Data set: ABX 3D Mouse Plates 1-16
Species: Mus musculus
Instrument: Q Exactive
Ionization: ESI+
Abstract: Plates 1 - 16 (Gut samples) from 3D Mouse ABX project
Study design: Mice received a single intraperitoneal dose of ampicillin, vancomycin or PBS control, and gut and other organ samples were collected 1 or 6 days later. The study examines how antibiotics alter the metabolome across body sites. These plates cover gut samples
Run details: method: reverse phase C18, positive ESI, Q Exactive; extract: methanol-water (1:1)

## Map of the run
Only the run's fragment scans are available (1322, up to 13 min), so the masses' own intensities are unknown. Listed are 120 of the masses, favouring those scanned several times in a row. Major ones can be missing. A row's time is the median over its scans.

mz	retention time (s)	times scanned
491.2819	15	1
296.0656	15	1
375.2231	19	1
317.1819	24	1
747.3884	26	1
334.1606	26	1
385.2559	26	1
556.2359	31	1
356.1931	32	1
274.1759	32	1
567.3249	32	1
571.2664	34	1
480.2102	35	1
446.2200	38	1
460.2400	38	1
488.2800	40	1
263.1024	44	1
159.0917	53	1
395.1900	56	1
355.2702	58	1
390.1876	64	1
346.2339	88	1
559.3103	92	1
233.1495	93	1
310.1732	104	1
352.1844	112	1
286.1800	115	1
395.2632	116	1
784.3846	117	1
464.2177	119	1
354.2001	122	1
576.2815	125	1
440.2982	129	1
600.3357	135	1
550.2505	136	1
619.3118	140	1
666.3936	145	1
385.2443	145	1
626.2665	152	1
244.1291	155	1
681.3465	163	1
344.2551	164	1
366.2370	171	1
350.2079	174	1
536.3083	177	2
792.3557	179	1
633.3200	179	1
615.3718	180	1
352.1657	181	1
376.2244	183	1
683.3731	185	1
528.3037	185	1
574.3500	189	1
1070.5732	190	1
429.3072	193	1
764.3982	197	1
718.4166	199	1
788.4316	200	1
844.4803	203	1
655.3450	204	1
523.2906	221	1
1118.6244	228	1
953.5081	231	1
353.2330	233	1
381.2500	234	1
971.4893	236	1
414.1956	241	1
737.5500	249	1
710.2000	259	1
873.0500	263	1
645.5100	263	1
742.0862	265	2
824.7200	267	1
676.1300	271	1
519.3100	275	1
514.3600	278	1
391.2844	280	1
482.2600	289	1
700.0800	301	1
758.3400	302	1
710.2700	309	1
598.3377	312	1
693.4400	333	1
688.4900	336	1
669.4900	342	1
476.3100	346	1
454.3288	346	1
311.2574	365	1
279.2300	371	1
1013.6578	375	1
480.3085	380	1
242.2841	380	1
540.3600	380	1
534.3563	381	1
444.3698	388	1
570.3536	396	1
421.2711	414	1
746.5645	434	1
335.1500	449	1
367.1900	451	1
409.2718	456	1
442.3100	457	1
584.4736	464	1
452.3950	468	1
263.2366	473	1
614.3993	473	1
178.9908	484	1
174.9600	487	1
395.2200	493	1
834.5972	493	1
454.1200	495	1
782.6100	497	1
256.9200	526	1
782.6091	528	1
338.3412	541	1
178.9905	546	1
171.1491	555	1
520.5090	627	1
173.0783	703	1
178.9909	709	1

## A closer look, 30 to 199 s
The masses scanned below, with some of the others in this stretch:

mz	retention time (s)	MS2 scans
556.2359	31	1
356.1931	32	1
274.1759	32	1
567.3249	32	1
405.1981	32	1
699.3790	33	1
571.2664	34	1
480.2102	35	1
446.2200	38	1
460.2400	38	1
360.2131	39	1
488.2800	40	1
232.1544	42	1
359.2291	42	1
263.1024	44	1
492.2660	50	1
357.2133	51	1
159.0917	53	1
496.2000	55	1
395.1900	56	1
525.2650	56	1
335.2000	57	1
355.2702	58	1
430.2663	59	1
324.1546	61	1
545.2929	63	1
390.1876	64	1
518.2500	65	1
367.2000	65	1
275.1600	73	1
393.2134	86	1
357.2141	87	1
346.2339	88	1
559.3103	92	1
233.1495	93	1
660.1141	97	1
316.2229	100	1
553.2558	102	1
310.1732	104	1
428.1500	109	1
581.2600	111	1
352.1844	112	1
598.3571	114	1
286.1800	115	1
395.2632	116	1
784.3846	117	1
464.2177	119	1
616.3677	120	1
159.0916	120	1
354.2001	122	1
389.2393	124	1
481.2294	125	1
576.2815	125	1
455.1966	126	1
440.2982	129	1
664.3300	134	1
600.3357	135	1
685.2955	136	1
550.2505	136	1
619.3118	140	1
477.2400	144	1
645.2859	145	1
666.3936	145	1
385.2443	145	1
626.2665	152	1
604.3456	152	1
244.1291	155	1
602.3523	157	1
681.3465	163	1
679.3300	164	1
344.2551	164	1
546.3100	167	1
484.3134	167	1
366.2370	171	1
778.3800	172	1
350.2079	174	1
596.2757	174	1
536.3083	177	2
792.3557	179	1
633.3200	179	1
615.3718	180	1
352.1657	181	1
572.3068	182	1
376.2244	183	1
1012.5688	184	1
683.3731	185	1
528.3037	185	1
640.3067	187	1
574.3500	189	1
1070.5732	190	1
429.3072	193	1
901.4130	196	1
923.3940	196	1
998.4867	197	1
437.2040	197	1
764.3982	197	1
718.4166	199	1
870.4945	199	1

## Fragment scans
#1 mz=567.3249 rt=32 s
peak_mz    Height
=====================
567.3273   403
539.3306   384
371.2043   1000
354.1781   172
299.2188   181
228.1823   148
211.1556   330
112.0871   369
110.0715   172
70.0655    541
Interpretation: Tentative composition C25H43N8O7+. This ion alone may not settle the call.
Peak assignments:
- 70.0655: C4H8N+
- 110.0715: C5H8N3+
- 112.0871: C5H10N3+
- 211.1556: C10H19N4O+
- 228.1823: C10H22N5O+
- 299.2188: C13H27N6O2+
- 354.1781: C15H24N5O5+
- 371.2043: C15H27N6O5+
- 539.3306: C24H43N8O6+ loss of CO
- 567.3273: precursor

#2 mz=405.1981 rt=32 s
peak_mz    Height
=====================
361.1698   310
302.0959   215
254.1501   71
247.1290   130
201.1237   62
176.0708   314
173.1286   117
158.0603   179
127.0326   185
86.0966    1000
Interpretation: Ion C16H29N4O8+, likely [M+H]+ of C16H28N4O8; structure open. Class: Polypeptides. A better scan would help confirm this.
Peak assignments:
- 86.0966: C5H12N+
- 158.0603: C10H8NO+
- 173.1286: C8H17N2O2+
- 176.0708: C10H10NO2+
- 201.1237: C9H17N2O3+
- 247.1290: C10H19N2O5+
- 254.1501: C12H20N3O3+

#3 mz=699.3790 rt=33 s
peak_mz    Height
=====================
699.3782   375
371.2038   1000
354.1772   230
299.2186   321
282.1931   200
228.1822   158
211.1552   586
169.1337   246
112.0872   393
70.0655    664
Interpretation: By mass alone: 169.1337 C9H17N2O+, 112.0872 C5H10N3+, 70.0655 C4H8N+. Often a marker: 70.0655 (proline immonium); isomers are possible.

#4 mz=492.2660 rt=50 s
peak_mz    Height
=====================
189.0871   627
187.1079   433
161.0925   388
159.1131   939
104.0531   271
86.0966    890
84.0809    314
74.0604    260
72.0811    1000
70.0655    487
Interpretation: Ion C20H38N5O9+, likely [M+H]+ of C20H37N5O9; structure open. Class: Carboxylic acids and derivatives.
Peak assignments:
- 70.0655: C4H8N+
- 72.0811: C4H10N+
- 74.0604: C3H8NO+
- 84.0809: C5H10N+
- 86.0966: C5H12N+
- 159.1131: C7H15N2O2+
- 161.0925: C6H13N2O3+
- 187.1079: C8H15N2O3+
- 189.0871: C7H13N2O4+
Chance of each structure for C20H37N5O9 [M+H]+:
- 0.19 CC(C)C(NC(=O)C(NC(=O)C(CO)NC(=O)C(NC(=O)C(N)CO)C(C)C)C(C)O)C(=O)O (in silico)
- 0.03 CC(C)C(NC(=O)C(N)CO)C(=O)NC(CO)C(=O)NC(C(=O)NC(C(=O)O)C(C)O)C(C)C (in silico)
- 0.78 none of these

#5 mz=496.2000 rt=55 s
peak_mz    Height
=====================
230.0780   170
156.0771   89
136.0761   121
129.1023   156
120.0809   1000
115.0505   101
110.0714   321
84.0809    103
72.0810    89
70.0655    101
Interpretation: By mass alone: 156.0771 C6H10N3O2+, 136.0761 C8H10NO+, 120.0809 C8H10N+, 115.0505 C4H7N2O2+, 110.0714 C5H8N3+, 84.0809 C5H10N+, 72.0810 C4H10N+, 70.0655 C4H8N+. Often a marker: 120.0809 (phenylalanine immonium), 110.0714 (histidine immonium); isomers are possible.

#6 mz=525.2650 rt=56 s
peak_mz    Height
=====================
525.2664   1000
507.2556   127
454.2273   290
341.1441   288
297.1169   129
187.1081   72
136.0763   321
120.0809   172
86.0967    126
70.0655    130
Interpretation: Ion C21H38N6NaO8+, likely [M+Na]+ of C21H38N6O8; structure open.
Peak assignments:
- 70.0655: C4H8N+
- 86.0967: C5H12N+
- 120.0809: C8H10N+
- 136.0763: C8H10NO+
- 187.1081: C8H15N2O3+
- 341.1441: C12H22N4NaO6+
- 454.2273: C18H33N5NaO7+ loss of C3H5NO
- 507.2556: C21H36N6NaO7+ loss of H2O
- 525.2664: precursor

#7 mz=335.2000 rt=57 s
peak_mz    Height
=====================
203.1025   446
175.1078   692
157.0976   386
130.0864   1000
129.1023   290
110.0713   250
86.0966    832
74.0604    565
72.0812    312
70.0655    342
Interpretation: Tentative composition C14H28N3O6+. What was isolated is the M+1 isotope of that ion.

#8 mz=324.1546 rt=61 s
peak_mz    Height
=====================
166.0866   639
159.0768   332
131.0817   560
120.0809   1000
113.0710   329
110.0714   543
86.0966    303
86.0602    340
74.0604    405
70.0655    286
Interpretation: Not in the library, but it fragments like Glu-Val-Phe (CC(C)C(NC(=O)C(N)CCC(=O)O)C(=O)NC(Cc1ccccc1)C(=O)O) offset by -70.0419 = -C4H6O. 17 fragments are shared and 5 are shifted. Formula C15H21N3O5, [M+H]+. Treat the relationship as a lead only.
Peak assignments:
- 70.0655: C4H8N+
- 74.0604: C3H8NO+
- 86.0602: C4H8NO+
- 86.0966: C5H12N+
- 110.0714: C5H8N3+
- 113.0710: C5H9N2O+
- 120.0809: C8H10N+
- 131.0817: C5H11N2O2+
- 159.0768: C6H11N2O3+
- 166.0866: C9H12NO2+

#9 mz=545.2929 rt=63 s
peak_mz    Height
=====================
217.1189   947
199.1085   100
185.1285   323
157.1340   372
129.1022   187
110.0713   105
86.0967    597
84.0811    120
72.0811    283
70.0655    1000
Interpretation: Ion C23H41N6O9+, likely [M+H]+ of C23H40N6O9; structure open. Class: Polypeptides.
Peak assignments:
- 70.0655: C4H8N+
- 72.0811: C4H10N+
- 84.0811: C5H10N+
- 86.0967: C5H12N+
- 110.0713: C5H8N3+
- 157.1340: C8H17N2O+
- 185.1285: C9H17N2O2+
- 199.1085: C9H15N2O3+
- 217.1189: C9H17N2O4+

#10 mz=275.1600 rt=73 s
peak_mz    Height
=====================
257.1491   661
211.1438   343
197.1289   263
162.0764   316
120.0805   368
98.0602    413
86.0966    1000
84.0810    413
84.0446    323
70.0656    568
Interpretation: Ion C12H23N2O5+, likely [M+H]+ of C12H22N2O5; structure open. Class: Carboxylic acids and derivatives.
Peak assignments:
- 70.0656: C4H8N+
- 84.0446: C4H6NO+
- 84.0810: C5H10N+
- 86.0966: C5H12N+
- 98.0602: C5H8NO+
- 120.0805: C8H10N+
- 162.0764: C6H12NO4+
- 197.1289: C10H17N2O2+ loss of C2H6O3
- 211.1438: C11H19N2O2+ loss of CH2O2 + H2O
- 257.1491: C12H21N2O4+ loss of H2O

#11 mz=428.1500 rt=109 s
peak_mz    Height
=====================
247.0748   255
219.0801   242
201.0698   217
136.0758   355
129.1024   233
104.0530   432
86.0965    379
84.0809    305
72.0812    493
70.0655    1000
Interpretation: By mass alone: 136.0758 C8H10NO+, 86.0965 C5H12N+, 84.0809 C5H10N+, 72.0812 C4H10N+, 70.0655 C4H8N+. Often a marker: 136.0758 (tyrosine immonium), 86.0965 (leucine or isoleucine immonium), 84.0809 (lysine or pipecolate immonium); isomers are possible. Tentative formulas, best first: C18H26N3O7S+, score 0.14.

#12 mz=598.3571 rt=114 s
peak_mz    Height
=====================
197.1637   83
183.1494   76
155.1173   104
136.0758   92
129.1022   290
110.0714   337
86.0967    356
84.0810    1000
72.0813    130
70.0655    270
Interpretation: By mass alone: 136.0758 C8H10NO+, 110.0714 C5H8N3+, 86.0967 C5H12N+, 84.0810 C5H10N+, 72.0813 C4H10N+, 70.0655 C4H8N+. Often a marker: 110.0714 (histidine immonium), 86.0967 (leucine or isoleucine immonium), 84.0810 (lysine or pipecolate immonium); isomers are possible.

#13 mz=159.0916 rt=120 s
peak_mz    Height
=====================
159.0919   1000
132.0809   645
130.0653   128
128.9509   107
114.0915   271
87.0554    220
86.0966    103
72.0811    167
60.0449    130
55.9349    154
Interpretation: The ion is C10H11N2+.

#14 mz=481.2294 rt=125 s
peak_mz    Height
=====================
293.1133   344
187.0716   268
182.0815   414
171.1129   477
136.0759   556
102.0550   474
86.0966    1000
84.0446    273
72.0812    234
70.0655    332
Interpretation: Ion C22H33N4O8+, likely [M+H]+ of C22H32N4O8; structure open. Class: Polypeptides.
Peak assignments:
- 70.0655: C4H8N+
- 72.0812: C4H10N+
- 84.0446: C4H6NO+
- 86.0966: C5H12N+
- 102.0550: C4H8NO2+
- 136.0759: C8H10NO+
- 171.1129: C8H15N2O2+
- 182.0815: C9H12NO3+
- 187.0716: C7H11N2O4+
- 293.1133: C14H17N2O5+
Chance of each structure for C22H32N4O8 [M+H]+:
- 0.12 CC(C)CC(N)C(=O)NCC(=O)NC(CCC(=O)O)C(=O)NC(Cc1ccc(O)cc1)C(=O)O (in silico)
- 0.04 CCC(C)C(N)C(=O)NCC(=O)NC(CCC(=O)O)C(=O)NC(Cc1ccc(O)cc1)C(=O)O (in silico)
- 0.84 none of these

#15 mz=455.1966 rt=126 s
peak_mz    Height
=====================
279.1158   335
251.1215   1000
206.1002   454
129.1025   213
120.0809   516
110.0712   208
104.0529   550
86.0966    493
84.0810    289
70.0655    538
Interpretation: By mass alone: 120.0809 C8H10N+, 110.0712 C5H8N3+, 86.0966 C5H12N+, 84.0810 C5H10N+, 70.0655 C4H8N+. Often a marker: 120.0809 (phenylalanine immonium), 110.0712 (histidine immonium), 86.0966 (leucine or isoleucine immonium); isomers are possible. Tentative formulas, best first: C20H31N4O6S+, score 0.11.

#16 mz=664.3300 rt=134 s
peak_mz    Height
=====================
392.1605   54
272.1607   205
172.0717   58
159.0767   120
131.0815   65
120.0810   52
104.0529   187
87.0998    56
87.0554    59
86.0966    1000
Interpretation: Ion C30H46N7O10+, likely [M+H]+ of C30H45N7O10; structure open. Class: Polypeptides. A better scan would help confirm this.
Peak assignments:
- 86.0966: C5H12N+
- 87.0554: C3H7N2O+
- 120.0810: C8H10N+
- 131.0815: C5H11N2O2+
- 159.0767: C6H11N2O3+
- 172.0717: C6H10N3O3+
- 272.1607: C12H22N3O4+
Chance of each structure for C30H45N7O10 [M+H]+:
- 0.14 CC(C)CC(N)C(=O)NC(CC(N)=O)C(=O)NC(CO)C(=O)N1CCCC1C(=O)NC(C)C(=O)NC(Cc1ccc(O)cc1)C(=O)O (in silico)
- 0.86 none of these

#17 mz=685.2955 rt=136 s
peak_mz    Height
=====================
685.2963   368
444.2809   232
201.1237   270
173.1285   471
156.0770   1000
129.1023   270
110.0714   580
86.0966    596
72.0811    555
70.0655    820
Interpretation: By mass alone: 156.0770 C6H10N3O2+, 110.0714 C5H8N3+, 86.0966 C5H12N+, 72.0811 C4H10N+, 70.0655 C4H8N+. Often a marker: 110.0714 (histidine immonium), 86.0966 (leucine or isoleucine immonium), 70.0655 (proline immonium); isomers are possible.

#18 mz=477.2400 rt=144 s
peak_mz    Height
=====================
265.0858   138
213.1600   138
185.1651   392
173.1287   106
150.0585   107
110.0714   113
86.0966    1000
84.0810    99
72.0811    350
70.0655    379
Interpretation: Ion C20H37N4O7S+, likely [M+H]+ of C20H36N4O7S; structure open.
Peak assignments:
- 70.0655: C4H8N+
- 72.0811: C4H10N+
- 84.0810: C5H10N+
- 86.0966: C5H12N+
- 110.0714: C5H8N3+
- 150.0585: C5H12NO2S+
- 173.1287: C8H17N2O2+
- 185.1651: C10H21N2O+
- 213.1600: C11H21N2O2+
- 265.0858: C9H17N2O5S+

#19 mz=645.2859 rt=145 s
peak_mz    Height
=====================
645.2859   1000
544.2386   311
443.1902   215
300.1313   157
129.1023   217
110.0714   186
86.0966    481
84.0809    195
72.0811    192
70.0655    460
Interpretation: Ion C28H42N6NaO10+, likely [M+Na]+ of C28H42N6O10; structure open. Class: Polypeptides. This ion alone may not settle the call.
Peak assignments:
- 70.0655: C4H8N+
- 72.0811: C4H10N+
- 84.0809: C5H10N+
- 86.0966: C5H12N+
- 110.0714: C5H8N3+
- 645.2859: precursor

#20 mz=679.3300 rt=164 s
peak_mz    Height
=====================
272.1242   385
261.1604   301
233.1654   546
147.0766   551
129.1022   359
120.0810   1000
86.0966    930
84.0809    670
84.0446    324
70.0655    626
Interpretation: By mass alone: 147.0766 C5H11N2O3+, 120.0810 C8H10N+, 86.0966 C5H12N+, 84.0809 C5H10N+, 84.0446 C4H6NO+, 70.0655 C4H8N+. Often a marker: 120.0810 (phenylalanine immonium), 86.0966 (leucine or isoleucine immonium), 84.0809 (lysine or pipecolate immonium); isomers are possible.

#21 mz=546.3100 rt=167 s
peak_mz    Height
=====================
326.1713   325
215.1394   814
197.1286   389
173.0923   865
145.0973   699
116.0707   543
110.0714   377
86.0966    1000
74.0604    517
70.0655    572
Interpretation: Ion C24H44N5O9+, likely [M+H]+ of C24H43N5O9; structure open. Class: Carboxylic acids and derivatives.
Peak assignments:
- 70.0655: C4H8N+
- 74.0604: C3H8NO+
- 86.0966: C5H12N+
- 110.0714: C5H8N3+
- 116.0707: C5H10NO2+
- 145.0973: C6H13N2O2+
- 173.0923: C7H13N2O3+
- 197.1286: C10H17N2O2+
- 215.1394: C10H19N2O3+
- 326.1713: C15H24N3O5+

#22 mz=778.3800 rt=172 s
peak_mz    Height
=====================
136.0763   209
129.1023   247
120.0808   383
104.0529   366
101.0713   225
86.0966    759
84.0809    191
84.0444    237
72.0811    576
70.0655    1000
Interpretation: By mass alone: 136.0763 C8H10NO+, 120.0808 C8H10N+, 101.0713 C4H9N2O+, 86.0966 C5H12N+, 84.0809 C5H10N+, 84.0444 C4H6NO+, 72.0811 C4H10N+, 70.0655 C4H8N+. Often a marker: 136.0763 (tyrosine immonium), 120.0808 (phenylalanine immonium), 86.0966 (leucine or isoleucine immonium); isomers are possible.

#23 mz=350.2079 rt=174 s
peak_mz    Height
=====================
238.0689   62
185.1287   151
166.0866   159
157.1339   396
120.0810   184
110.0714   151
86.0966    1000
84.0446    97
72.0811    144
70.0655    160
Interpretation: Ion C18H28N3O4+, likely [M+H]+ of C18H27N3O4; structure open. Class: Polypeptides.
Peak assignments:
- 70.0655: C4H8N+
- 72.0811: C4H10N+
- 84.0446: C4H6NO+
- 86.0966: C5H12N+
- 110.0714: C5H8N3+
- 120.0810: C8H10N+
- 157.1339: C8H17N2O+
- 166.0866: C9H12NO2+
- 185.1287: C9H17N2O2+
Chance of each structure for C18H27N3O4 [M+H]+:
- 0.08 Leu-Ala-Phe, CC(C)CC(N)C(=O)NC(C)C(=O)NC(Cc1ccccc1)C(=O)O
- 0.04 Ala-Ile-Phe, CCC(C)C(NC(=O)C(C)N)C(=O)NC(Cc1ccccc1)C(=O)O
- 0.88 none of these

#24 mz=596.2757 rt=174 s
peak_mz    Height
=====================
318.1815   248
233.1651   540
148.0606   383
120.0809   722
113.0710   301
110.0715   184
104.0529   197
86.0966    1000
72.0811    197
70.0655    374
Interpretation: Ion C27H42N5O8S+, likely [M+H]+ of C27H41N5O8S; structure open. Class: Polypeptides.
Peak assignments:
- 70.0655: C4H8N+
- 72.0811: C4H10N+
- 86.0966: C5H12N+
- 104.0529: C4H10NS+
- 110.0715: C5H8N3+
- 113.0710: C5H9N2O+
- 120.0809: C8H10N+
- 148.0606: C5H10NO4+
- 233.1651: C14H21N2O+
- 318.1815: C17H24N3O3+

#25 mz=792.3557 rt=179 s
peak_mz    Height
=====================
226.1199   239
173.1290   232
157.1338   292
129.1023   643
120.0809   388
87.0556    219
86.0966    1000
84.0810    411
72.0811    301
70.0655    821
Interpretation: Ion C37H51N7NaO11+, likely [M+Na]+ of C37H51N7O11; structure open. This ion alone may not settle the call.
Peak assignments:
- 70.0655: C4H8N+
- 72.0811: C4H10N+
- 84.0810: C5H10N+
- 86.0966: C5H12N+
- 87.0556: C3H7N2O+
- 120.0809: C8H10N+
- 157.1338: C8H17N2O+
- 173.1290: C8H17N2O2+

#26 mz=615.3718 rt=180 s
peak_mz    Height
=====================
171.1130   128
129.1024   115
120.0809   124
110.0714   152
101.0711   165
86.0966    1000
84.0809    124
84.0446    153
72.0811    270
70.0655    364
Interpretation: By mass alone: 171.1130 C8H15N2O2+, 120.0809 C8H10N+, 110.0714 C5H8N3+, 101.0711 C4H9N2O+, 86.0966 C5H12N+, 84.0809 C5H10N+, 84.0446 C4H6NO+, 72.0811 C4H10N+, 70.0655 C4H8N+. Often a marker: 110.0714 (histidine immonium), 86.0966 (leucine or isoleucine immonium), 84.0446 (glutamate or glutamine fragment); isomers are possible. Tentative formulas, best first: C28H51N6O9+, score 0.48.

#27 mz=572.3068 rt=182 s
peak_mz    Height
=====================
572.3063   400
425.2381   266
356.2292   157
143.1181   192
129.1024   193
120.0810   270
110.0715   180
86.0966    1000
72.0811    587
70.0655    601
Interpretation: By mass alone: 143.1181 C7H15N2O+, 120.0810 C8H10N+, 110.0715 C5H8N3+, 86.0966 C5H12N+, 72.0811 C4H10N+, 70.0655 C4H8N+. Often a marker: 120.0810 (phenylalanine immonium), 110.0715 (histidine immonium), 86.0966 (leucine or isoleucine immonium); isomers are possible.

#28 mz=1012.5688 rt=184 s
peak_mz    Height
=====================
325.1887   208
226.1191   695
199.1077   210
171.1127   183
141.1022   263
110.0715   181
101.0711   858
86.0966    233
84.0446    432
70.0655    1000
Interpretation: By mass alone: 110.0715 C5H8N3+, 101.0711 C4H9N2O+, 86.0966 C5H12N+, 84.0446 C4H6NO+, 70.0655 C4H8N+. Often a marker: 110.0715 (histidine immonium), 86.0966 (leucine or isoleucine immonium), 84.0446 (glutamate or glutamine fragment); isomers are possible.

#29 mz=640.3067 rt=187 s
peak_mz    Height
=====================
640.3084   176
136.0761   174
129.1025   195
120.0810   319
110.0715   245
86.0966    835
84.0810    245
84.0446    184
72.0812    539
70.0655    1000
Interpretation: Ion C29H43N7NaO8+, likely [M+Na]+ of C29H43N7O8; structure open. Class: Polypeptides. This ion alone may not settle the call.
Peak assignments:
- 70.0655: C4H8N+
- 72.0812: C4H10N+
- 84.0446: C4H6NO+
- 84.0810: C5H10N+
- 86.0966: C5H12N+
- 110.0715: C5H8N3+
- 120.0810: C8H10N+
- 136.0761: C8H10NO+
- 640.3084: precursor

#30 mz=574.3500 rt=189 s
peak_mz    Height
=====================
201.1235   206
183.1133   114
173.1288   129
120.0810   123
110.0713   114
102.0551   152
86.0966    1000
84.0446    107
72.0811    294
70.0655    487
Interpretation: By mass alone: 173.1288 C8H17N2O2+, 120.0810 C8H10N+, 110.0713 C5H8N3+, 102.0551 C4H8NO2+, 86.0966 C5H12N+, 84.0446 C4H6NO+, 72.0811 C4H10N+, 70.0655 C4H8N+. Often a marker: 86.0966 (leucine or isoleucine immonium), 70.0655 (proline immonium); isomers are possible. Tentative formulas, best first: C31H48N3O7+, score 0.09.

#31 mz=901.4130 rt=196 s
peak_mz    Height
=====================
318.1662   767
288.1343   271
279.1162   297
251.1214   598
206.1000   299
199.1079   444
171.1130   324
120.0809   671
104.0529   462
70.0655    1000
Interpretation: Tentative composition C42H61N8O12S+.
Peak assignments:
- 70.0655: C4H8N+
- 104.0529: C4H10NS+
- 120.0809: C8H10N+
- 171.1130: C8H15N2O2+
- 318.1662: C13H24N3O6+
Chance of each structure for C42H60N8O12S [M+H]+:
- 0.12 CSCCC(N)C(=O)NC(Cc1ccccc1)C(=O)NC(C)C(=O)NC(CO)C(=O)NC(Cc1ccccc1)C(=O)N1CCCC1C(=O)NC(C(=O)NC(C(=O)O)C(C)O)C(C)O (in silico)
- 0.88 none of these

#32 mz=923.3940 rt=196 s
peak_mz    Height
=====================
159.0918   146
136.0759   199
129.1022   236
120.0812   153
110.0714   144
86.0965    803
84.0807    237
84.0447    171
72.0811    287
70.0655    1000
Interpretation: By mass alone: 159.0918 C10H11N2+, 136.0759 C8H10NO+, 120.0812 C8H10N+, 110.0714 C5H8N3+, 86.0965 C5H12N+, 84.0807 C5H10N+, 84.0447 C4H6NO+, 72.0811 C4H10N+, 70.0655 C4H8N+. Often a marker: 136.0759 (tyrosine immonium), 120.0812 (phenylalanine immonium), 86.0965 (leucine or isoleucine immonium); isomers are possible.

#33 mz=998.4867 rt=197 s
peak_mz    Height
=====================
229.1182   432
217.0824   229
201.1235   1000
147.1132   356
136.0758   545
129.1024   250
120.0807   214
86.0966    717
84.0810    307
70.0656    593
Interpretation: Ion C44H72N9O15S+, likely [M+H]+ of C44H71N9O15S; structure open. Class: Polypeptides.
Peak assignments:
- 70.0656: C4H8N+
- 84.0810: C5H10N+
- 86.0966: C5H12N+
- 120.0807: C8H10N+
- 136.0758: C8H10NO+
- 147.1132: C6H15N2O2+
- 201.1235: C9H17N2O3+
- 229.1182: C10H17N2O4+
Chance of each structure for C44H71N9O15S [M+H]+:
- 0.10 CSCCC(NC(=O)C(CC(C)C)NC(=O)C(Cc1ccc(O)cc1)NC(=O)C(CC(=O)O)NC(=O)C(NC(=O)C(CC(C)C)NC(=O)C(N)CC(=O)O)C(C)O)C(=O)NC(CCCCN)C(=O)O (in silico)
- 0.90 none of these

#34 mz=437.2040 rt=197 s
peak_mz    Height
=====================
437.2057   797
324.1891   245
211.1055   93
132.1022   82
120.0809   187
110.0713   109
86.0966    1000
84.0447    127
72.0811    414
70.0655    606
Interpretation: Ion C23H30N2NaO5+, likely [M+Na]+ of C23H30N2O5; structure open. Class: Phenols. This ion alone may not settle the call.
Peak assignments:
- 70.0655: C4H8N+
- 72.0811: C4H10N+
- 84.0447: C4H6NO+
- 86.0966: C5H12N+
- 120.0809: C8H10N+
- 132.1022: C6H14NO2+
- 211.1055: C8H16N2NaO3+
- 437.2057: precursor

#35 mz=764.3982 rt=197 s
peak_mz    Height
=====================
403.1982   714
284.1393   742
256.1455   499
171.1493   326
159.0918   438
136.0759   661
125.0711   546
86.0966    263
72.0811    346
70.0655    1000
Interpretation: Likely CC(C)C(N)C(=O)NC(C(=O)NC(Cc1ccc(O)cc1)C(=O)N1CCCC1C(=O)NC(Cc1c[nH]c2ccccc12)C(=O)NC(C(=O)O)C(C)O)C(C)C or a close isomer (C39H53N7O9, [M+H]+). Class: Polypeptides.
Peak assignments:
- 70.0655: C4H8N+
- 72.0811: C4H10N+
- 86.0966: C5H12N+
- 125.0711: C6H9N2O+
- 136.0759: C8H10NO+
- 159.0918: C10H11N2+
- 171.1493: C9H19N2O+
- 256.1455: C15H18N3O+
- 284.1393: C16H18N3O2+

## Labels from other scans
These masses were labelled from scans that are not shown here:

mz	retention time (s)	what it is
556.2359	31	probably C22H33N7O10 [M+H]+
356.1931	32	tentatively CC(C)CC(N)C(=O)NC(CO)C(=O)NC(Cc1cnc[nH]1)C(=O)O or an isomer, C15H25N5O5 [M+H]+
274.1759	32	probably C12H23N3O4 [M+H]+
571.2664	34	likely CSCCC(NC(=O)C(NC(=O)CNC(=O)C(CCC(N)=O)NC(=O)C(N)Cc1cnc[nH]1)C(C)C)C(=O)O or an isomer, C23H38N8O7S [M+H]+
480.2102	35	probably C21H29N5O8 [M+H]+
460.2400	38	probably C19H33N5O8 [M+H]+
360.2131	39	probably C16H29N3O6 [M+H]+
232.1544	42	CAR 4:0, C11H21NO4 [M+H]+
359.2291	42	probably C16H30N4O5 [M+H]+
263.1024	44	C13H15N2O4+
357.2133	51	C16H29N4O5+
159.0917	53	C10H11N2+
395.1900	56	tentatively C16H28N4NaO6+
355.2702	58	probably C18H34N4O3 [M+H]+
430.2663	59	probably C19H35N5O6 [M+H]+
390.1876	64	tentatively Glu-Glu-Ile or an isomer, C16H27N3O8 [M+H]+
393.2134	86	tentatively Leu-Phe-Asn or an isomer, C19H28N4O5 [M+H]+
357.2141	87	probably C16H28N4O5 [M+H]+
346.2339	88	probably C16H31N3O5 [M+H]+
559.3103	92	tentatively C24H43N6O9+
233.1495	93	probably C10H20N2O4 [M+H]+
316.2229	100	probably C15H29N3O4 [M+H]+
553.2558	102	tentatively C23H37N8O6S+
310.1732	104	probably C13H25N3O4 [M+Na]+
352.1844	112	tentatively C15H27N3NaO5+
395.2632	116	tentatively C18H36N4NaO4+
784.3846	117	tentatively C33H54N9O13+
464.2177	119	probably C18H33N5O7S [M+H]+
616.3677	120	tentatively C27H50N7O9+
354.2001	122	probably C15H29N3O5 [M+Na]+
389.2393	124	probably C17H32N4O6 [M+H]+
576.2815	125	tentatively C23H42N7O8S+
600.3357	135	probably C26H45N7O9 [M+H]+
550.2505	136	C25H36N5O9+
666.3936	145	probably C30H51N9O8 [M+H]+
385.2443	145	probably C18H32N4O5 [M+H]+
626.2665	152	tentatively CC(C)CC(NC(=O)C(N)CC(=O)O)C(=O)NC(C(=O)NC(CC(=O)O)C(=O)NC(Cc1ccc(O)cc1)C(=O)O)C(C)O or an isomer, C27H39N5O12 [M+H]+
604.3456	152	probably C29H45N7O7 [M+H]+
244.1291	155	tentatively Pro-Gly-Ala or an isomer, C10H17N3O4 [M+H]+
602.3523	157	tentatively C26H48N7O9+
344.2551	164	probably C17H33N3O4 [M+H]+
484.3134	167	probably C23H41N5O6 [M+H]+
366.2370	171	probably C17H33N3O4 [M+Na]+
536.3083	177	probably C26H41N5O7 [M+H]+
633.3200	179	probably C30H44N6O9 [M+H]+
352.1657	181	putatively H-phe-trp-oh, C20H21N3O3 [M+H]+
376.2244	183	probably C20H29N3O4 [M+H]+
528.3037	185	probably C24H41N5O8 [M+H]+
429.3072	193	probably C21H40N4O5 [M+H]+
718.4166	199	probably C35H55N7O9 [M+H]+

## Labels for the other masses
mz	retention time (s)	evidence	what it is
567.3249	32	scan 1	tentatively C25H43N8O7+
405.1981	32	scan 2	probably C16H28N4O8 [M+H]+
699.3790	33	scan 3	unlabelled
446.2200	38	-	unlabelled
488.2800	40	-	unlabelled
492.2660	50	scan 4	probably C20H37N5O9 [M+H]+
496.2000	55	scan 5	unlabelled
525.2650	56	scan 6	probably C21H38N6O8 [M+Na]+
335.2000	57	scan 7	perhaps an isotope peak of C14H28N3O6+
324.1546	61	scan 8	probably C15H21N3O5 [M+H]+
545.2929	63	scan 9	probably C23H40N6O9 [M+H]+
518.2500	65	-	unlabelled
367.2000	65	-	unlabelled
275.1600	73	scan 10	probably C12H22N2O5 [M+H]+
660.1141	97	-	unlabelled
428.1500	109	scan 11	unlabelled
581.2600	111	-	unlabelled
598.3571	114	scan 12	unlabelled
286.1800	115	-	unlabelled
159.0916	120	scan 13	probably C10H11N2+
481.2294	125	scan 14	probably C22H32N4O8 [M+H]+
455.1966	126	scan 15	unlabelled
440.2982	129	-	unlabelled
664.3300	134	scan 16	probably C30H45N7O10 [M+H]+
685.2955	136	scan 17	unlabelled
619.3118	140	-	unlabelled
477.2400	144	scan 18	probably C20H36N4O7S [M+H]+
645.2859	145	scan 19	probably C28H42N6O10 [M+Na]+
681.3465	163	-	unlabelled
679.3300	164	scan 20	unlabelled
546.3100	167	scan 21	probably C24H43N5O9 [M+H]+
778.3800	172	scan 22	unlabelled
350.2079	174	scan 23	probably C18H27N3O4 [M+H]+
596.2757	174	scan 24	probably C27H41N5O8S [M+H]+
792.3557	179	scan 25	probably C37H51N7O11 [M+Na]+
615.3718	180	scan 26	unlabelled
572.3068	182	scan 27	unlabelled
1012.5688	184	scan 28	unlabelled
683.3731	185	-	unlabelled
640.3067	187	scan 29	probably C29H43N7O8 [M+Na]+
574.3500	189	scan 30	unlabelled
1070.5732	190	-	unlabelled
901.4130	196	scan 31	tentatively C42H61N8O12S+
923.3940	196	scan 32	unlabelled
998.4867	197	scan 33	probably C44H71N9O15S [M+H]+
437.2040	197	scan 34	probably C23H30N2O5 [M+Na]+
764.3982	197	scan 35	likely CC(C)C(N)C(=O)NC(C(=O)NC(Cc1ccc(O)cc1)C(=O)N1CCCC1C(=O)NC(Cc1c[nH]c2ccccc12)C(=O)NC(C(=O)O)C(C)O)C(C)C or an isomer, C39H53N7O9 [M+H]+
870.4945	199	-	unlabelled